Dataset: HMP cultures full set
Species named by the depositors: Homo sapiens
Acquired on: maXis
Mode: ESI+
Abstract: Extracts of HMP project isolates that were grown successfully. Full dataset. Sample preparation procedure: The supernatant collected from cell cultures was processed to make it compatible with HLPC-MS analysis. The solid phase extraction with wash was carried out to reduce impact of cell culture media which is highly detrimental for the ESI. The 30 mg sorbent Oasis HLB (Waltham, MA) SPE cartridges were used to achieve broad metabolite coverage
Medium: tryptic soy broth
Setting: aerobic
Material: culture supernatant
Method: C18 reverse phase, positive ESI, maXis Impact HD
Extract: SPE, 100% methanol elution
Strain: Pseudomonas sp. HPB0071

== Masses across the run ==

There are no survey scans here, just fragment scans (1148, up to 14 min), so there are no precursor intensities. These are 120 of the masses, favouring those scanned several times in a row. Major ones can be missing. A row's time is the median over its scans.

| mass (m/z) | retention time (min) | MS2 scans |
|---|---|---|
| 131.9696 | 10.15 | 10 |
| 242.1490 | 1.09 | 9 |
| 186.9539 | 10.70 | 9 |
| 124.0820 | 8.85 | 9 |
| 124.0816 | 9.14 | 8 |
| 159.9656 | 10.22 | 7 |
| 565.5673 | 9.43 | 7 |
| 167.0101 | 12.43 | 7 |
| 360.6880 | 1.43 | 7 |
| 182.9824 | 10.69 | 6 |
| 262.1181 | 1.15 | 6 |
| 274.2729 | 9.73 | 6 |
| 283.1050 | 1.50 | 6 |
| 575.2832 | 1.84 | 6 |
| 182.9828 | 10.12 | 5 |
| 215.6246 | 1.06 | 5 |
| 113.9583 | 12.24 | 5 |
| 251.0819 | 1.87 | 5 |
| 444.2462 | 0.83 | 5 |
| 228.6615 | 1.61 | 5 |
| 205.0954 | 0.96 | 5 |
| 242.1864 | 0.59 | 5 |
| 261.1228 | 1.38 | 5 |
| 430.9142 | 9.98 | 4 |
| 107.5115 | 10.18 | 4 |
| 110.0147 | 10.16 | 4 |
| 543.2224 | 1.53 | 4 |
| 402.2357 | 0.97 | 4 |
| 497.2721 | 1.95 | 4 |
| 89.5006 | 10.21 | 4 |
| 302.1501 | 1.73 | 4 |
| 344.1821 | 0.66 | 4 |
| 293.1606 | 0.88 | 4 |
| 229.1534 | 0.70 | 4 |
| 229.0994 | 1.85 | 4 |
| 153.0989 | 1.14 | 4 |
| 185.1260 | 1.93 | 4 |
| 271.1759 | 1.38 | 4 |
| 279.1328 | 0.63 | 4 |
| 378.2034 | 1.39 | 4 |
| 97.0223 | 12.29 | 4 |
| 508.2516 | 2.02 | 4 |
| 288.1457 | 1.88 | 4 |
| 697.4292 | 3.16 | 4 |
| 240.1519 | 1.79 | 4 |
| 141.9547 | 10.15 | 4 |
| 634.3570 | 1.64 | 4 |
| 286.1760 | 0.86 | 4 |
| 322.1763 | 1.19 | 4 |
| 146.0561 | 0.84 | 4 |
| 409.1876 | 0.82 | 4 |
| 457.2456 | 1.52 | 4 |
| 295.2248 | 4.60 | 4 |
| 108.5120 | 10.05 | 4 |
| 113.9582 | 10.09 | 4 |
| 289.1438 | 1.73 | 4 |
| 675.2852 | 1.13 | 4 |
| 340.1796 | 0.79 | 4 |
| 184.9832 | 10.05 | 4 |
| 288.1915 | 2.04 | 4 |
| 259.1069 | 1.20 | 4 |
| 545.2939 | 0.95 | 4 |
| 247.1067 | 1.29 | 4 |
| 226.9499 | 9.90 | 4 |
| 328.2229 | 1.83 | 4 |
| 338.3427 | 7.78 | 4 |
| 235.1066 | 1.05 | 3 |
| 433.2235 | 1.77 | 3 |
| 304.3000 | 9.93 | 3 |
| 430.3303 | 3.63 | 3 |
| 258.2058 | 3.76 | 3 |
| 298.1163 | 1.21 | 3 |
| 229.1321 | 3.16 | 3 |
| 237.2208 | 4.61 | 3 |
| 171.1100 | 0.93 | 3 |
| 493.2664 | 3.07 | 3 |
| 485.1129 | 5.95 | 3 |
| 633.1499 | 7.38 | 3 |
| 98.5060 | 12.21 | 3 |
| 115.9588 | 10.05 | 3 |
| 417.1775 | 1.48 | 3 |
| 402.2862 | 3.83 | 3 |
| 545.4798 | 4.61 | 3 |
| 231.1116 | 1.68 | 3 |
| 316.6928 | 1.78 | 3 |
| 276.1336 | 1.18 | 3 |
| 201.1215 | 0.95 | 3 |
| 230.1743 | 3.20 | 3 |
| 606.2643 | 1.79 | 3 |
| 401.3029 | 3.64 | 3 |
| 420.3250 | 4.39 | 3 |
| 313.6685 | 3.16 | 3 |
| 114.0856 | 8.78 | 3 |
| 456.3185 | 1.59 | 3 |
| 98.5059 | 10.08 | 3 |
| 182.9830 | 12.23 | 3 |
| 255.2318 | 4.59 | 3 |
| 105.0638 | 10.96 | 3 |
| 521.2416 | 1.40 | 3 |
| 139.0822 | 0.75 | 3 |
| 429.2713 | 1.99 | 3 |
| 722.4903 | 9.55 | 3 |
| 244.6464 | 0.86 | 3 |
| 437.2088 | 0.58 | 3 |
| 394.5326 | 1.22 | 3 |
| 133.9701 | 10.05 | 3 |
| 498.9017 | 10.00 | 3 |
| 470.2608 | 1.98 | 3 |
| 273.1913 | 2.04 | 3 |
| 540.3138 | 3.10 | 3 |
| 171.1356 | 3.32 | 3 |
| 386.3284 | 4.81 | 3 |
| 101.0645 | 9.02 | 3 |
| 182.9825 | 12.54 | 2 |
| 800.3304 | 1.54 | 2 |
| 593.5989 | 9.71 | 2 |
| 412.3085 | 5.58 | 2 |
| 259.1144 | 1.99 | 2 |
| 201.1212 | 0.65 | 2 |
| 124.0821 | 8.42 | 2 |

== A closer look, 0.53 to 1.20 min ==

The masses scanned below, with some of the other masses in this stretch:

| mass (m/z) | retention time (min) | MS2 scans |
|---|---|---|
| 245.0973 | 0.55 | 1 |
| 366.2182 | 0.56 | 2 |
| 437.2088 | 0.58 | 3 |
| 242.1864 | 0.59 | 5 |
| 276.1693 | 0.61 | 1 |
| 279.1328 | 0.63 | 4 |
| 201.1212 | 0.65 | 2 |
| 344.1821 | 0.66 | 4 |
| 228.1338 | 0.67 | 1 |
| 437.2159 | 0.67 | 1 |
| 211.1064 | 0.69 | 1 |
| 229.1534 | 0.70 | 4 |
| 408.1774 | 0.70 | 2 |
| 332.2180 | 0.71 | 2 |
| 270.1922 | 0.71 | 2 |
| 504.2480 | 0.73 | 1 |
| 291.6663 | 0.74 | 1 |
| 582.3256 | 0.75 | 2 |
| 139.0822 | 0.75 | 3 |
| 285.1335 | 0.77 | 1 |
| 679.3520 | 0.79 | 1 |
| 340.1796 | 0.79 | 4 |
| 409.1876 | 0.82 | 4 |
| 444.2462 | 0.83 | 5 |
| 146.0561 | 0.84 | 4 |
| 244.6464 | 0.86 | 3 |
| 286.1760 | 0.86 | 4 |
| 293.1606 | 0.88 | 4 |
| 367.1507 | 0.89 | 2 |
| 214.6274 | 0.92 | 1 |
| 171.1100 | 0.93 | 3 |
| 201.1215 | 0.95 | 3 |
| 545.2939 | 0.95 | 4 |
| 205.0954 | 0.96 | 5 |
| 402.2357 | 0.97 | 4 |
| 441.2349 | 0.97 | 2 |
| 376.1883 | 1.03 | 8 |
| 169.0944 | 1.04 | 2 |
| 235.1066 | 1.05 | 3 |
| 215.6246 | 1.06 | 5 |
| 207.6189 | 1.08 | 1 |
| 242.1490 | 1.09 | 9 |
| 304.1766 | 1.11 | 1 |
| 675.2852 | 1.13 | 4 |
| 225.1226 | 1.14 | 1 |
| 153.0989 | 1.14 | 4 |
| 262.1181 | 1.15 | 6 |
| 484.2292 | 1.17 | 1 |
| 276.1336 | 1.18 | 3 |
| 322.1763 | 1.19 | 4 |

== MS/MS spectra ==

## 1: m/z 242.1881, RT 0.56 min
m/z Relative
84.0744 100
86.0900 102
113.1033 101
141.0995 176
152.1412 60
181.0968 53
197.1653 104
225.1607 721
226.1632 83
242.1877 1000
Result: Ion formula probably C12H24N3O2+. This scan alone may not settle the call. Confidence 0.76.
Candidates for C12H23N3O2 [M+H]+, with the chance of each:
  3-(4-aminobutyl)-6-(2-methylpropyl)piperazine-2,5-dione, CC(C)CC1NC(=O)C(CCCCN)NC1=O, p=14%
  not listed, p=86%
Assigned peaks:
  242.1877 = C12H24N3O2+ precursor
  225.1607 = C12H21N2O2+
  197.1653 = C11H21N2O+

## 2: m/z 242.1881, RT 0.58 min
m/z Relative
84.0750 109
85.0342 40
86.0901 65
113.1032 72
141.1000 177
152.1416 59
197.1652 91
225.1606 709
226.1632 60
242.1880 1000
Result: Mass differences fit NH3 to 225.1606, CH3NO to 197.1652. Tentative formulas, best first: C12H24N3O2+, score 0.53. If right, neutral C12H23N3O2, [M+H]+. Assuming C12H24N3O2+: fragment formulas: 225.1606 C12H21N2O2+, 197.1652 C11H21N2O+. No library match.

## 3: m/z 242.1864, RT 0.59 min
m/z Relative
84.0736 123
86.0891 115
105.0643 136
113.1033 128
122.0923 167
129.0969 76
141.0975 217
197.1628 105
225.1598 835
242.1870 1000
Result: Ion formula probably C12H24N3O2+. This scan alone may not settle the call. Confidence 0.76.
Candidates for C12H23N3O2 [M+H]+, with the chance of each:
  3-(4-aminobutyl)-6-(2-methylpropyl)piperazine-2,5-dione, CC(C)CC1NC(=O)C(CCCCN)NC1=O, p=14%
  not listed, p=86%
Assigned peaks:
  242.1870 = C12H24N3O2+ precursor
  225.1598 = C12H21N2O2+
  197.1628 = C11H21N2O+
  122.0923 = C3H12N3O2+
  105.0643 = C3H9N2O2+

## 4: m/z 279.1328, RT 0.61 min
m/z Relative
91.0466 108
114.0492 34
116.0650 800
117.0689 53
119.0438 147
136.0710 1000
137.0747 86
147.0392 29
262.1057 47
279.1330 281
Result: Ion formula C14H19N2O4+; adduct and structure open. This scan alone may not settle the call. Much of the strong signal is not assigned to this ion.

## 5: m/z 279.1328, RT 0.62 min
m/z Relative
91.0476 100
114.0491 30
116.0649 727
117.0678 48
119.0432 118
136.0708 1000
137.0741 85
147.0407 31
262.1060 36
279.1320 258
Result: Ion formula probably C14H19N2O4+. This scan alone may not settle the call. Much of the strong signal is not assigned to this ion.

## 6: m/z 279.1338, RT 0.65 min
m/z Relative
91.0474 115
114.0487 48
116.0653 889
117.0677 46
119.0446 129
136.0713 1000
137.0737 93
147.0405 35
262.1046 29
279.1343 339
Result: Ion formula C14H19N2O4+; adduct and structure open. This scan alone may not settle the call. Much of the strong signal is not assigned to this ion.

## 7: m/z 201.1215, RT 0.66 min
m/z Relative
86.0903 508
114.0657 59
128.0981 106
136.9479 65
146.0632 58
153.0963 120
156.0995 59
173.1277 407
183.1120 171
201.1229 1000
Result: Ion formula C9H17N2O3+; adduct and structure open. This scan alone may not settle the call.

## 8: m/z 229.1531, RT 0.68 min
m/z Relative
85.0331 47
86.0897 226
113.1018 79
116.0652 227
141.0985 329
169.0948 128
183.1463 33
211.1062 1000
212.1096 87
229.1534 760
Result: Ion formula C11H21N2O3+; adduct and structure open. This scan alone may not settle the call. Much of the strong signal is not assigned to this ion.

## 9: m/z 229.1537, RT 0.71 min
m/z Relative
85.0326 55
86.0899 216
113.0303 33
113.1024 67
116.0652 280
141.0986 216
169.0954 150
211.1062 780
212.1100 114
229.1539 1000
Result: Ion formula C11H21N2O3+; adduct and structure open. This scan alone may not settle the call. Much of the strong signal is not assigned to this ion.

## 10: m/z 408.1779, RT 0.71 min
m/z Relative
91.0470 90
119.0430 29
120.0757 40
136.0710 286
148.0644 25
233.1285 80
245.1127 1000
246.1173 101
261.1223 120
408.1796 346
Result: [M+H]+ of C19H25N3O7; probably Tyr-Pro-Glu, NC(Cc1ccc(O)cc1)C(=O)N1CCCC1C(=O)NC(CCC(=O)O)C(=O)O or a near isomer. Confidence 0.75.
Assigned peaks:
  408.1796 = C19H26N3O7+ precursor
  261.1223 = C14H17N2O3+
  245.1127 = C10H17N2O5+
  233.1285 = C13H17N2O2+
  136.0710 = C3H10N3O3+

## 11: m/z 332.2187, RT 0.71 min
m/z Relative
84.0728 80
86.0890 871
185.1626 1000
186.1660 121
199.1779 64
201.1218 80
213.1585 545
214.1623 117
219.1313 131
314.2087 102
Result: Ion formula C15H30N3O5+; adduct and structure open. This scan alone may not settle the call.

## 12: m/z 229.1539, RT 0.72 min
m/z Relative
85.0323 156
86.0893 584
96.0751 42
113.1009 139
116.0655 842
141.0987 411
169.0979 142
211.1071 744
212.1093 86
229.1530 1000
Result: Ion formula probably C11H21N2O3+. This scan alone may not settle the call. Much of the strong signal is not assigned to this ion.

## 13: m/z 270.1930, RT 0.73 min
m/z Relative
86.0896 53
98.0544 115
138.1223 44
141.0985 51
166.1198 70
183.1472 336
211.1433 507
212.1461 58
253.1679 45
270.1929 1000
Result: Likely formula C12H23N5O2 ([M+H]+, ion C12H24N5O2+). Confidence 0.74. Class: Carboxylic acids and derivatives.
Candidates for C12H23N5O2 [M+H]+, with the chance of each:
  cyclo(L-Leu-Arg), CC(C)CC1NC(=O)C(CCCNC(=N)N)NC1=O, p=16%
  not listed, p=84%
Assigned peaks:
  270.1929 = C12H24N5O2+ precursor
  211.1433 = C11H19N2O2+
  166.1198 = C8H14N4+•

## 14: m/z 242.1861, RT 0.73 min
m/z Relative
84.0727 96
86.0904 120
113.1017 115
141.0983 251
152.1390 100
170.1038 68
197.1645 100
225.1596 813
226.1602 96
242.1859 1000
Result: Ion formula probably C12H24N3O2+. Confidence 0.60.
Assigned peaks:
  242.1859 = C12H24N3O2+ precursor
  225.1596 = C12H21N2O2+
  197.1645 = C11H21N2O+

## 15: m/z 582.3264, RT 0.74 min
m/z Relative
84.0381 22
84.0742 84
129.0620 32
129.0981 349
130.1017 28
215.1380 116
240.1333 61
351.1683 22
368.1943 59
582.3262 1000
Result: Likely formula C26H43N7O8 ([M+H]+, ion C26H44N7O8+).

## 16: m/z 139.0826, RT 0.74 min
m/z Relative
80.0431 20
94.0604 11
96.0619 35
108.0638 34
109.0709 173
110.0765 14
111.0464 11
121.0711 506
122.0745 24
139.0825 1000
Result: Mass differences fit H2O to 121.0711, CH2O to 109.0709. No formula scored well. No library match.

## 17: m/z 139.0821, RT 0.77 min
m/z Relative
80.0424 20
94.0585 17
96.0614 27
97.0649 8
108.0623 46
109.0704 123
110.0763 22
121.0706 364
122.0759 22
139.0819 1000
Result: Mass differences fit H2O to 121.0706, CH2O to 109.0704. No formula scored well. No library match.

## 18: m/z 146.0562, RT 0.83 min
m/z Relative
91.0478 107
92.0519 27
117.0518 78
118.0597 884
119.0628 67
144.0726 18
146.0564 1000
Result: Tentative formulas, best first: C4H8N3O3+, score 0.19. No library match.

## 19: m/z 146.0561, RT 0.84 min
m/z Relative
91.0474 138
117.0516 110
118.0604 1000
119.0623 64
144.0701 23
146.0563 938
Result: Mass differences fit CO to 118.0604. Tentative formulas, best first: C4H8N3O3+, score 0.10. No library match.

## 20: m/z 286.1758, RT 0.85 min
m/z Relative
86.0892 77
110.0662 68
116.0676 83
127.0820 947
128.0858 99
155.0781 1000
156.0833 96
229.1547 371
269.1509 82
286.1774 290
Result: Ion formula C13H24N3O4+; adduct and structure open. This scan alone may not settle the call. Much of the strong signal is not assigned to this ion.

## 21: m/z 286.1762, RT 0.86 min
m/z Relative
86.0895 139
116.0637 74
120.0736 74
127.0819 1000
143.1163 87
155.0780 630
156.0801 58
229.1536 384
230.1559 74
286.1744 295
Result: Ion formula C13H24N3O4+; adduct and structure open. This scan alone may not settle the call. Much of the strong signal is not assigned to this ion.

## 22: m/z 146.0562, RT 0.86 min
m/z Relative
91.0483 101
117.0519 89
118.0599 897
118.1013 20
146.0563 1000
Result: Mass differences fit CO to 118.0599. Tentative formulas, best first: C4H8N3O3+, score 0.27. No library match.

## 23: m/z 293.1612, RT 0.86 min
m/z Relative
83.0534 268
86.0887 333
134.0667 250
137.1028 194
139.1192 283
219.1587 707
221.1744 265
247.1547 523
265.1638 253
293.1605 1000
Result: Ion formula C14H21N4O3+; adduct and structure open. Confidence 0.95. Class: Carboxylic acids and derivatives. This scan alone may not settle the call.
Assigned peaks:
  293.1605 = C14H21N4O3+ precursor
  265.1638 = C13H21N4O2+
  247.1547 = C13H19N4O+
  221.1744 = C12H21N4+
  219.1587 = C12H19N4+

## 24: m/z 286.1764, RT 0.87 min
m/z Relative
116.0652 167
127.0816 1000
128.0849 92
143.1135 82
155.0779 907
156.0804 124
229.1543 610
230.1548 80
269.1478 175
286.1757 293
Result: Ion formula probably C13H24N3O4+. This scan alone may not settle the call. Much of the strong signal is not assigned to this ion.

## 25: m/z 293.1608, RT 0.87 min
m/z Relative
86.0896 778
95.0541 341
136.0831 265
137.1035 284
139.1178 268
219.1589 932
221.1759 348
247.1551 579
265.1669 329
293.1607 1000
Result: Ion formula C14H21N4O3+; adduct and structure open. Confidence 0.97. Class: Carboxylic acids and derivatives. This scan alone may not settle the call.
Assigned peaks:
  293.1607 = C14H21N4O3+ precursor
  265.1669 = C13H21N4O2+
  247.1551 = C13H19N4O+
  221.1759 = C12H21N4+
  219.1589 = C12H19N4+

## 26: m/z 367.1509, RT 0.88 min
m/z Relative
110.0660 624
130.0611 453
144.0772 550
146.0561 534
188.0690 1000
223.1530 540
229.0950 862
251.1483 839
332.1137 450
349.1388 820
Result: Tentatively 1-beta-D-Glucopyranosyl-L-tryptophan, NC(Cc1cn(C2OC(CO)C(O)C(O)C2O)c2ccccc12)C(=O)O or a related isomer (C17H22N2O7, [M+H]+). Confidence 0.67.
Candidates for C17H22N2O7 [M+H]+, with the chance of each:
  1-beta-D-Glucopyranosyl-L-tryptophan, NC(Cc1cn(C2OC(CO)C(O)C(O)C2O)c2ccccc12)C(=O)O, p=17%
  Tryptophan 2-C-mannoside, NC(Cc1c(C2OC(CO)C(O)C(O)C2O)[nH]c2ccccc12)C(=O)O, p=4%
  not listed, p=79%
Assigned peaks:
  349.1388 = C17H21N2O6+
  332.1137 = C17H18NO6+
  229.0950 = C13H13N2O2+
  188.0690 = C11H10NO2+

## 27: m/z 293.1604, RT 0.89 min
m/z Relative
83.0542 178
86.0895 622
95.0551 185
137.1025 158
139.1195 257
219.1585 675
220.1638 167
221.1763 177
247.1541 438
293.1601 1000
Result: Ion formula C14H21N4O3+; adduct and structure open. This scan alone may not settle the call.

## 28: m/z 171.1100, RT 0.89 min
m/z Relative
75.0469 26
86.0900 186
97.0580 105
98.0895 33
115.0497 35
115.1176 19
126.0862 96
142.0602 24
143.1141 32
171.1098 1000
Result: Mass differences fit CO to 143.1141. No formula scored well. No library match.

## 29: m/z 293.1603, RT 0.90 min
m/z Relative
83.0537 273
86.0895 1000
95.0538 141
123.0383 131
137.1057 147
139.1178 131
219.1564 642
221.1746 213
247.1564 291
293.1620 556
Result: Ion formula C14H21N4O3+; adduct and structure open. This scan alone may not settle the call.

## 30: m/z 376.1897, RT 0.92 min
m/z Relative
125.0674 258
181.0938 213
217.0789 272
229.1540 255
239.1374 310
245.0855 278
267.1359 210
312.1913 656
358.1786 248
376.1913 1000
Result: Mass differences fit H2O to 358.1786. Tentative formulas, best first: C16H30N3O5S+, score 0.14. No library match.

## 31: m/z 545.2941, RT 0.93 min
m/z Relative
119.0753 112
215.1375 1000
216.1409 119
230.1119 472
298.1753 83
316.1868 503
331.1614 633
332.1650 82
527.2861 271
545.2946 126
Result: Likely formula C23H40N6O9 ([M+H]+, ion C23H41N6O9+). Confidence 0.79.
Candidates for C23H40N6O9 [M+H]+, with the chance of each:
  CC(C)C(NC(=O)C1CCCN1C(=O)C(NC(=O)C(CCC(N)=O)NC(=O)C(N)C(C)O)C(C)O)C(=O)O (in silico), p=12%
  not listed, p=88%
Assigned peaks:
  545.2946 = C23H41N6O9+ precursor
  331.1614 = C13H23N4O6+
  316.1868 = C14H26N3O5+
  298.1753 = C14H24N3O4+
  230.1119 = C9H16N3O4+
  215.1375 = C10H19N2O3+

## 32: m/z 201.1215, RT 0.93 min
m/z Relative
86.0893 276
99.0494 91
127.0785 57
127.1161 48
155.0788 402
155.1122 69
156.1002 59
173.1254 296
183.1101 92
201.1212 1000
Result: Mass differences fit H2O to 183.1101, CO to 173.1254, CH3NO to 156.1002, C2H6O to 155.0788. No formula scored well. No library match.

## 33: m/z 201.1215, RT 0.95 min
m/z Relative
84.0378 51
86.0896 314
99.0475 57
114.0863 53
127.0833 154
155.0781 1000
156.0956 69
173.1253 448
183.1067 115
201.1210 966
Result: Ion formula probably C9H17N2O3+. This scan alone may not settle the call. Much of the strong signal is not assigned to this ion.

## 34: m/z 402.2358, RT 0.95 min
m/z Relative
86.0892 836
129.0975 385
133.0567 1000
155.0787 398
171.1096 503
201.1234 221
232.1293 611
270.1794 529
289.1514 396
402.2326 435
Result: Likely formula C17H31N5O6 ([M+H]+, ion C17H32N5O6+).

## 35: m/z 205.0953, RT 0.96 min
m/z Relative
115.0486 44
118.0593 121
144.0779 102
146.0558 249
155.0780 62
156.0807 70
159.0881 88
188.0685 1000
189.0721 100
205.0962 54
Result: Ion formula probably C11H13N2O2+. This scan alone may not settle the call.

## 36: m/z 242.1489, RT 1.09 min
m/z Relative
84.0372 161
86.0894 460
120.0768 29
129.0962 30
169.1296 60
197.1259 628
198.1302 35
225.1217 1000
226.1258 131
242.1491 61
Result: Likely formula C11H19N3O3 ([M+H]+, ion C11H20N3O3+). Much of the strong signal is not assigned to this ion.

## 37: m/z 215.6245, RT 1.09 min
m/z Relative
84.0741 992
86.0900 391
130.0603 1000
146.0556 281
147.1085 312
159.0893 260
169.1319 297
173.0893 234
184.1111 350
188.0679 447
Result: No formula scored well. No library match.

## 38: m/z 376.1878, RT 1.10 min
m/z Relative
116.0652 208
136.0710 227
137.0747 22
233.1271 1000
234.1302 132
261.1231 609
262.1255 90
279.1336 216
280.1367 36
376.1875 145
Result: [M+H]+ of C19H25N3O5; probably Pro-Tyr-Pro, O=C(NC(Cc1ccc(O)cc1)C(=O)N1CCCC1C(=O)O)C1CCCN1 or a near isomer. Confidence 0.74.
Assigned peaks:
  376.1875 = C19H26N3O5+ precursor
  279.1336 = C14H19N2O4+
  261.1231 = C14H17N2O3+
  233.1271 = C13H17N2O2+
  136.0710 = C3H10N3O3+

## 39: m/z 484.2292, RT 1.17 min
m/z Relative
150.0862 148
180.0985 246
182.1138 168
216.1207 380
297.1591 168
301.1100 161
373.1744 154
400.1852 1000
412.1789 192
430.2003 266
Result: No formula scored well. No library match.

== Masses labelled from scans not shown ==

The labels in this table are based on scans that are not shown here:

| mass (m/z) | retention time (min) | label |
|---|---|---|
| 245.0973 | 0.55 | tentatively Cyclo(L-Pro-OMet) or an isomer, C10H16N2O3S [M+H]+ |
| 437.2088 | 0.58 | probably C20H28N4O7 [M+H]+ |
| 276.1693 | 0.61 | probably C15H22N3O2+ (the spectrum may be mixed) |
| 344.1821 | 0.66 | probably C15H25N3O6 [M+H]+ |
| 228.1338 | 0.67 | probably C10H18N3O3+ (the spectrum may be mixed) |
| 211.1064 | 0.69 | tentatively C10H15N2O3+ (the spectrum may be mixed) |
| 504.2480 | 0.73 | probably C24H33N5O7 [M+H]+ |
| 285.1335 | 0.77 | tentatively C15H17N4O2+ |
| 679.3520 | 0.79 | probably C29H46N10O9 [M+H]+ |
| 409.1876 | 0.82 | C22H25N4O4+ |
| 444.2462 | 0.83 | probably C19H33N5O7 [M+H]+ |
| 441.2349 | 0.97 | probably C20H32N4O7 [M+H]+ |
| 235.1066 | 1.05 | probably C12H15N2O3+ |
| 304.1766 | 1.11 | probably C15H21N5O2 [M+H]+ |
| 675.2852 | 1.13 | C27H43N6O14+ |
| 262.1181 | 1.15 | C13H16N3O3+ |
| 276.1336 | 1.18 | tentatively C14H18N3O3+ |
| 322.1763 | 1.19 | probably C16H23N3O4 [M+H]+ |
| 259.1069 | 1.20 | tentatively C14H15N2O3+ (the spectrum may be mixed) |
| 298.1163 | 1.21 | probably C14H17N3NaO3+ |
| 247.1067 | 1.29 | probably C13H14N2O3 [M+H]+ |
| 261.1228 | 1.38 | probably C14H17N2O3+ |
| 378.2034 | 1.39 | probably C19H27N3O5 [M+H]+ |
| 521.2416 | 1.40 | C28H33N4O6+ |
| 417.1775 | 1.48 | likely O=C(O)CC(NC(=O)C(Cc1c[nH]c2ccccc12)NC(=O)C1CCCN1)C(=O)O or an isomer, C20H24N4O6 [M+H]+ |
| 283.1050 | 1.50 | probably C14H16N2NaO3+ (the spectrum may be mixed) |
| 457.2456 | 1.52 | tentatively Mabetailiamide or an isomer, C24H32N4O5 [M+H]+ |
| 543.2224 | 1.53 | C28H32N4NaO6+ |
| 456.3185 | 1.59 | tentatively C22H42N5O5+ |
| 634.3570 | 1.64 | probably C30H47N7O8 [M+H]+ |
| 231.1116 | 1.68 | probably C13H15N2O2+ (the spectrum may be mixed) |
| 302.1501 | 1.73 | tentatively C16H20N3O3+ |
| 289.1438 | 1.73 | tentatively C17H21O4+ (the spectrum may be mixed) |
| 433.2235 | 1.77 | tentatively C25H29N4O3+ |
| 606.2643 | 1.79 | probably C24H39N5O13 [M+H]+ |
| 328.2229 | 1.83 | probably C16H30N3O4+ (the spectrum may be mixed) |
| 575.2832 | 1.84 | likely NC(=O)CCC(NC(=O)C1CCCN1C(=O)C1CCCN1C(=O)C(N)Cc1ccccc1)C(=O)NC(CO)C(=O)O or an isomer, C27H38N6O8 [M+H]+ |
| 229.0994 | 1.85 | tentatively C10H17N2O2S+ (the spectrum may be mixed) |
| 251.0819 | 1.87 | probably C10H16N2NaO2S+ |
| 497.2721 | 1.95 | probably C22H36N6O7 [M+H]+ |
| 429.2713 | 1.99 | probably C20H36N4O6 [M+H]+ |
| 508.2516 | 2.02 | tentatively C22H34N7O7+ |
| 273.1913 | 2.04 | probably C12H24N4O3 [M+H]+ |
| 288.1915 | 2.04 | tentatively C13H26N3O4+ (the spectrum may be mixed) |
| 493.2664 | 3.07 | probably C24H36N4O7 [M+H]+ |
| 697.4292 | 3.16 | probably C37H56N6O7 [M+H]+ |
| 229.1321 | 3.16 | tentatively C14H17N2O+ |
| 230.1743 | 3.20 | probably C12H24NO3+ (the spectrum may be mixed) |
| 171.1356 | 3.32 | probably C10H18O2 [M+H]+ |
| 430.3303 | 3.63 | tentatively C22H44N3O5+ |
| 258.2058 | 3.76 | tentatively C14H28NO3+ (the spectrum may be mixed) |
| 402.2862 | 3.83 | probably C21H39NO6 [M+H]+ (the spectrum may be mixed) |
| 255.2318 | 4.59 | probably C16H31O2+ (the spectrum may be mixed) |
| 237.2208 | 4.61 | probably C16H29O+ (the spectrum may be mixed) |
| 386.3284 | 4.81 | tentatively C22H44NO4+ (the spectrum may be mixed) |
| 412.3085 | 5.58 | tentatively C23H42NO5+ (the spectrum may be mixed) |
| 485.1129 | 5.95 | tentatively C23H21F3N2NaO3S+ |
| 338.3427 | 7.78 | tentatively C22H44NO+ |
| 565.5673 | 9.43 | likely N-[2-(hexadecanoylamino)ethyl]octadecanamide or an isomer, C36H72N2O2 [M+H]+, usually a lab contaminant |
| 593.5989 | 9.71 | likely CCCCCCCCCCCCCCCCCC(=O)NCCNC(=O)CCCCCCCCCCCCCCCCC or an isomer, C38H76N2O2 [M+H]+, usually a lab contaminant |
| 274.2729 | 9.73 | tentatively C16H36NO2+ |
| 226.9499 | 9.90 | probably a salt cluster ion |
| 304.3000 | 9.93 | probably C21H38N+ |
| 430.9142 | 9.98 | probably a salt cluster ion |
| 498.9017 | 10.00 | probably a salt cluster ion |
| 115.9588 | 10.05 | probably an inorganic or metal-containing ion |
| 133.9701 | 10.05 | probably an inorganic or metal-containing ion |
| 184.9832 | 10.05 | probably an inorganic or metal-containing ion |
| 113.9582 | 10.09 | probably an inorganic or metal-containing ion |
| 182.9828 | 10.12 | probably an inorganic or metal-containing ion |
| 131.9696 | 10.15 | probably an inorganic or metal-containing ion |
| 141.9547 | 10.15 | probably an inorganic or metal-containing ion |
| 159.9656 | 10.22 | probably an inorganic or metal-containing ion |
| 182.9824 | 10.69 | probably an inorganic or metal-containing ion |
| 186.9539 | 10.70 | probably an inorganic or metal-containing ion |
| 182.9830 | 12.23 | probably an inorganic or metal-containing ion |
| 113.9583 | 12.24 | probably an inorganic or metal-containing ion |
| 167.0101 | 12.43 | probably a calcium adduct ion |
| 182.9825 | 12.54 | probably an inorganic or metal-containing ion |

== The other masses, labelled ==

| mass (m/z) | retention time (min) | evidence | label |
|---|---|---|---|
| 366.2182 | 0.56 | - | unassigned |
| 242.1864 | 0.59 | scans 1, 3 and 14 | tentatively C12H24N3O2+ |
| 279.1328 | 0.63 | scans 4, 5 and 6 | probably C14H19N2O4+ (the spectrum may be mixed) |
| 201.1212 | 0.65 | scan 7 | probably C9H17N2O3+ |
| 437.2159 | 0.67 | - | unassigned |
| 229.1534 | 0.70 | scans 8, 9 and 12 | probably C11H21N2O3+ (the spectrum may be mixed) |
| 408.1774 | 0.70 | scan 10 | likely Tyr-Pro-Glu or an isomer, C19H25N3O7 [M+H]+ |
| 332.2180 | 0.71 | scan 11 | probably C15H30N3O5+ |
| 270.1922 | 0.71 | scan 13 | probably C12H23N5O2 [M+H]+ |
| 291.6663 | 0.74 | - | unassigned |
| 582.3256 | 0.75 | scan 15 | probably C26H43N7O8 [M+H]+ |
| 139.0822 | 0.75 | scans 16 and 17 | unassigned |
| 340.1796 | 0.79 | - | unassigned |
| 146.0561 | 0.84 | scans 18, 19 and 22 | unassigned |
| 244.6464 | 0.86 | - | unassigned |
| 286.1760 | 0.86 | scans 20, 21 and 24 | probably C13H24N3O4+ (the spectrum may be mixed) |
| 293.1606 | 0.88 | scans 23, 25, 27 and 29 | probably C14H21N4O3+ |
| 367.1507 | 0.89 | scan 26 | tentatively 1-beta-D-Glucopyranosyl-L-tryptophan or an isomer, C17H22N2O7 [M+H]+ |
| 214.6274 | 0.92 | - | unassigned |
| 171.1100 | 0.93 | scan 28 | unassigned |
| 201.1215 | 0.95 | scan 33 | tentatively C9H17N2O3+ (the spectrum may be mixed) |
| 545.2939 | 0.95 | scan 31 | probably C23H40N6O9 [M+H]+ |
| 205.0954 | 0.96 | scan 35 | tentatively C11H13N2O2+ |
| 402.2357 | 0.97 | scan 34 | probably C17H31N5O6 [M+H]+ |
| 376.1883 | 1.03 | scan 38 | likely Pro-Tyr-Pro or an isomer, C19H25N3O5 [M+H]+ |
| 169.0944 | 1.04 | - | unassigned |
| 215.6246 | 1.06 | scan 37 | unassigned |
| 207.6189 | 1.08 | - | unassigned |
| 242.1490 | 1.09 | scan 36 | probably C11H19N3O3 [M+H]+ (the spectrum may be mixed) |
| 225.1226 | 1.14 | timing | probably [M+H-NH3]+ of the molecule that gives 242.1490 (C11H19N3O3) |
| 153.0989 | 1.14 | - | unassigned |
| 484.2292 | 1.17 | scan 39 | unassigned |
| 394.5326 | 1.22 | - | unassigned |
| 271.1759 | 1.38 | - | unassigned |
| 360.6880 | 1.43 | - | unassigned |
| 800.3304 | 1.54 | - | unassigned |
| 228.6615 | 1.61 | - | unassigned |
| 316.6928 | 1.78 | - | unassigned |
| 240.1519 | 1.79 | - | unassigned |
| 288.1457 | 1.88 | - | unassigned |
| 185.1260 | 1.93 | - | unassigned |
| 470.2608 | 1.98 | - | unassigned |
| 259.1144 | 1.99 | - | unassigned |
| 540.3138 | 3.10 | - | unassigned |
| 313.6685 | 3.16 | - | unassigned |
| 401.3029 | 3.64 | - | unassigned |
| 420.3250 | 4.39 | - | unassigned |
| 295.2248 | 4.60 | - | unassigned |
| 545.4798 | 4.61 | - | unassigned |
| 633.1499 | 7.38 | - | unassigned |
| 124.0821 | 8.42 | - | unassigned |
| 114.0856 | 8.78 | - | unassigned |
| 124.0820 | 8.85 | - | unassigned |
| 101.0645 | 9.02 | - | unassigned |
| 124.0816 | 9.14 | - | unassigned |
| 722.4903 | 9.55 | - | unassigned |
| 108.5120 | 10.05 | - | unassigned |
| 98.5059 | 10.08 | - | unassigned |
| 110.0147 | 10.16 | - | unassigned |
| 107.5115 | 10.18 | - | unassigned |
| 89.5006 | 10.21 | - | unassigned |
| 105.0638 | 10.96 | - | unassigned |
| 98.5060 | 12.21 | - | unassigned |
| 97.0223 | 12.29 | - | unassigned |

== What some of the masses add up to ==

- At 1.09 min, 2 masses probably come from one molecule, C11H19N3O3: 242.1490 [M+H]+ and 225.1226 [M+H-NH3]+.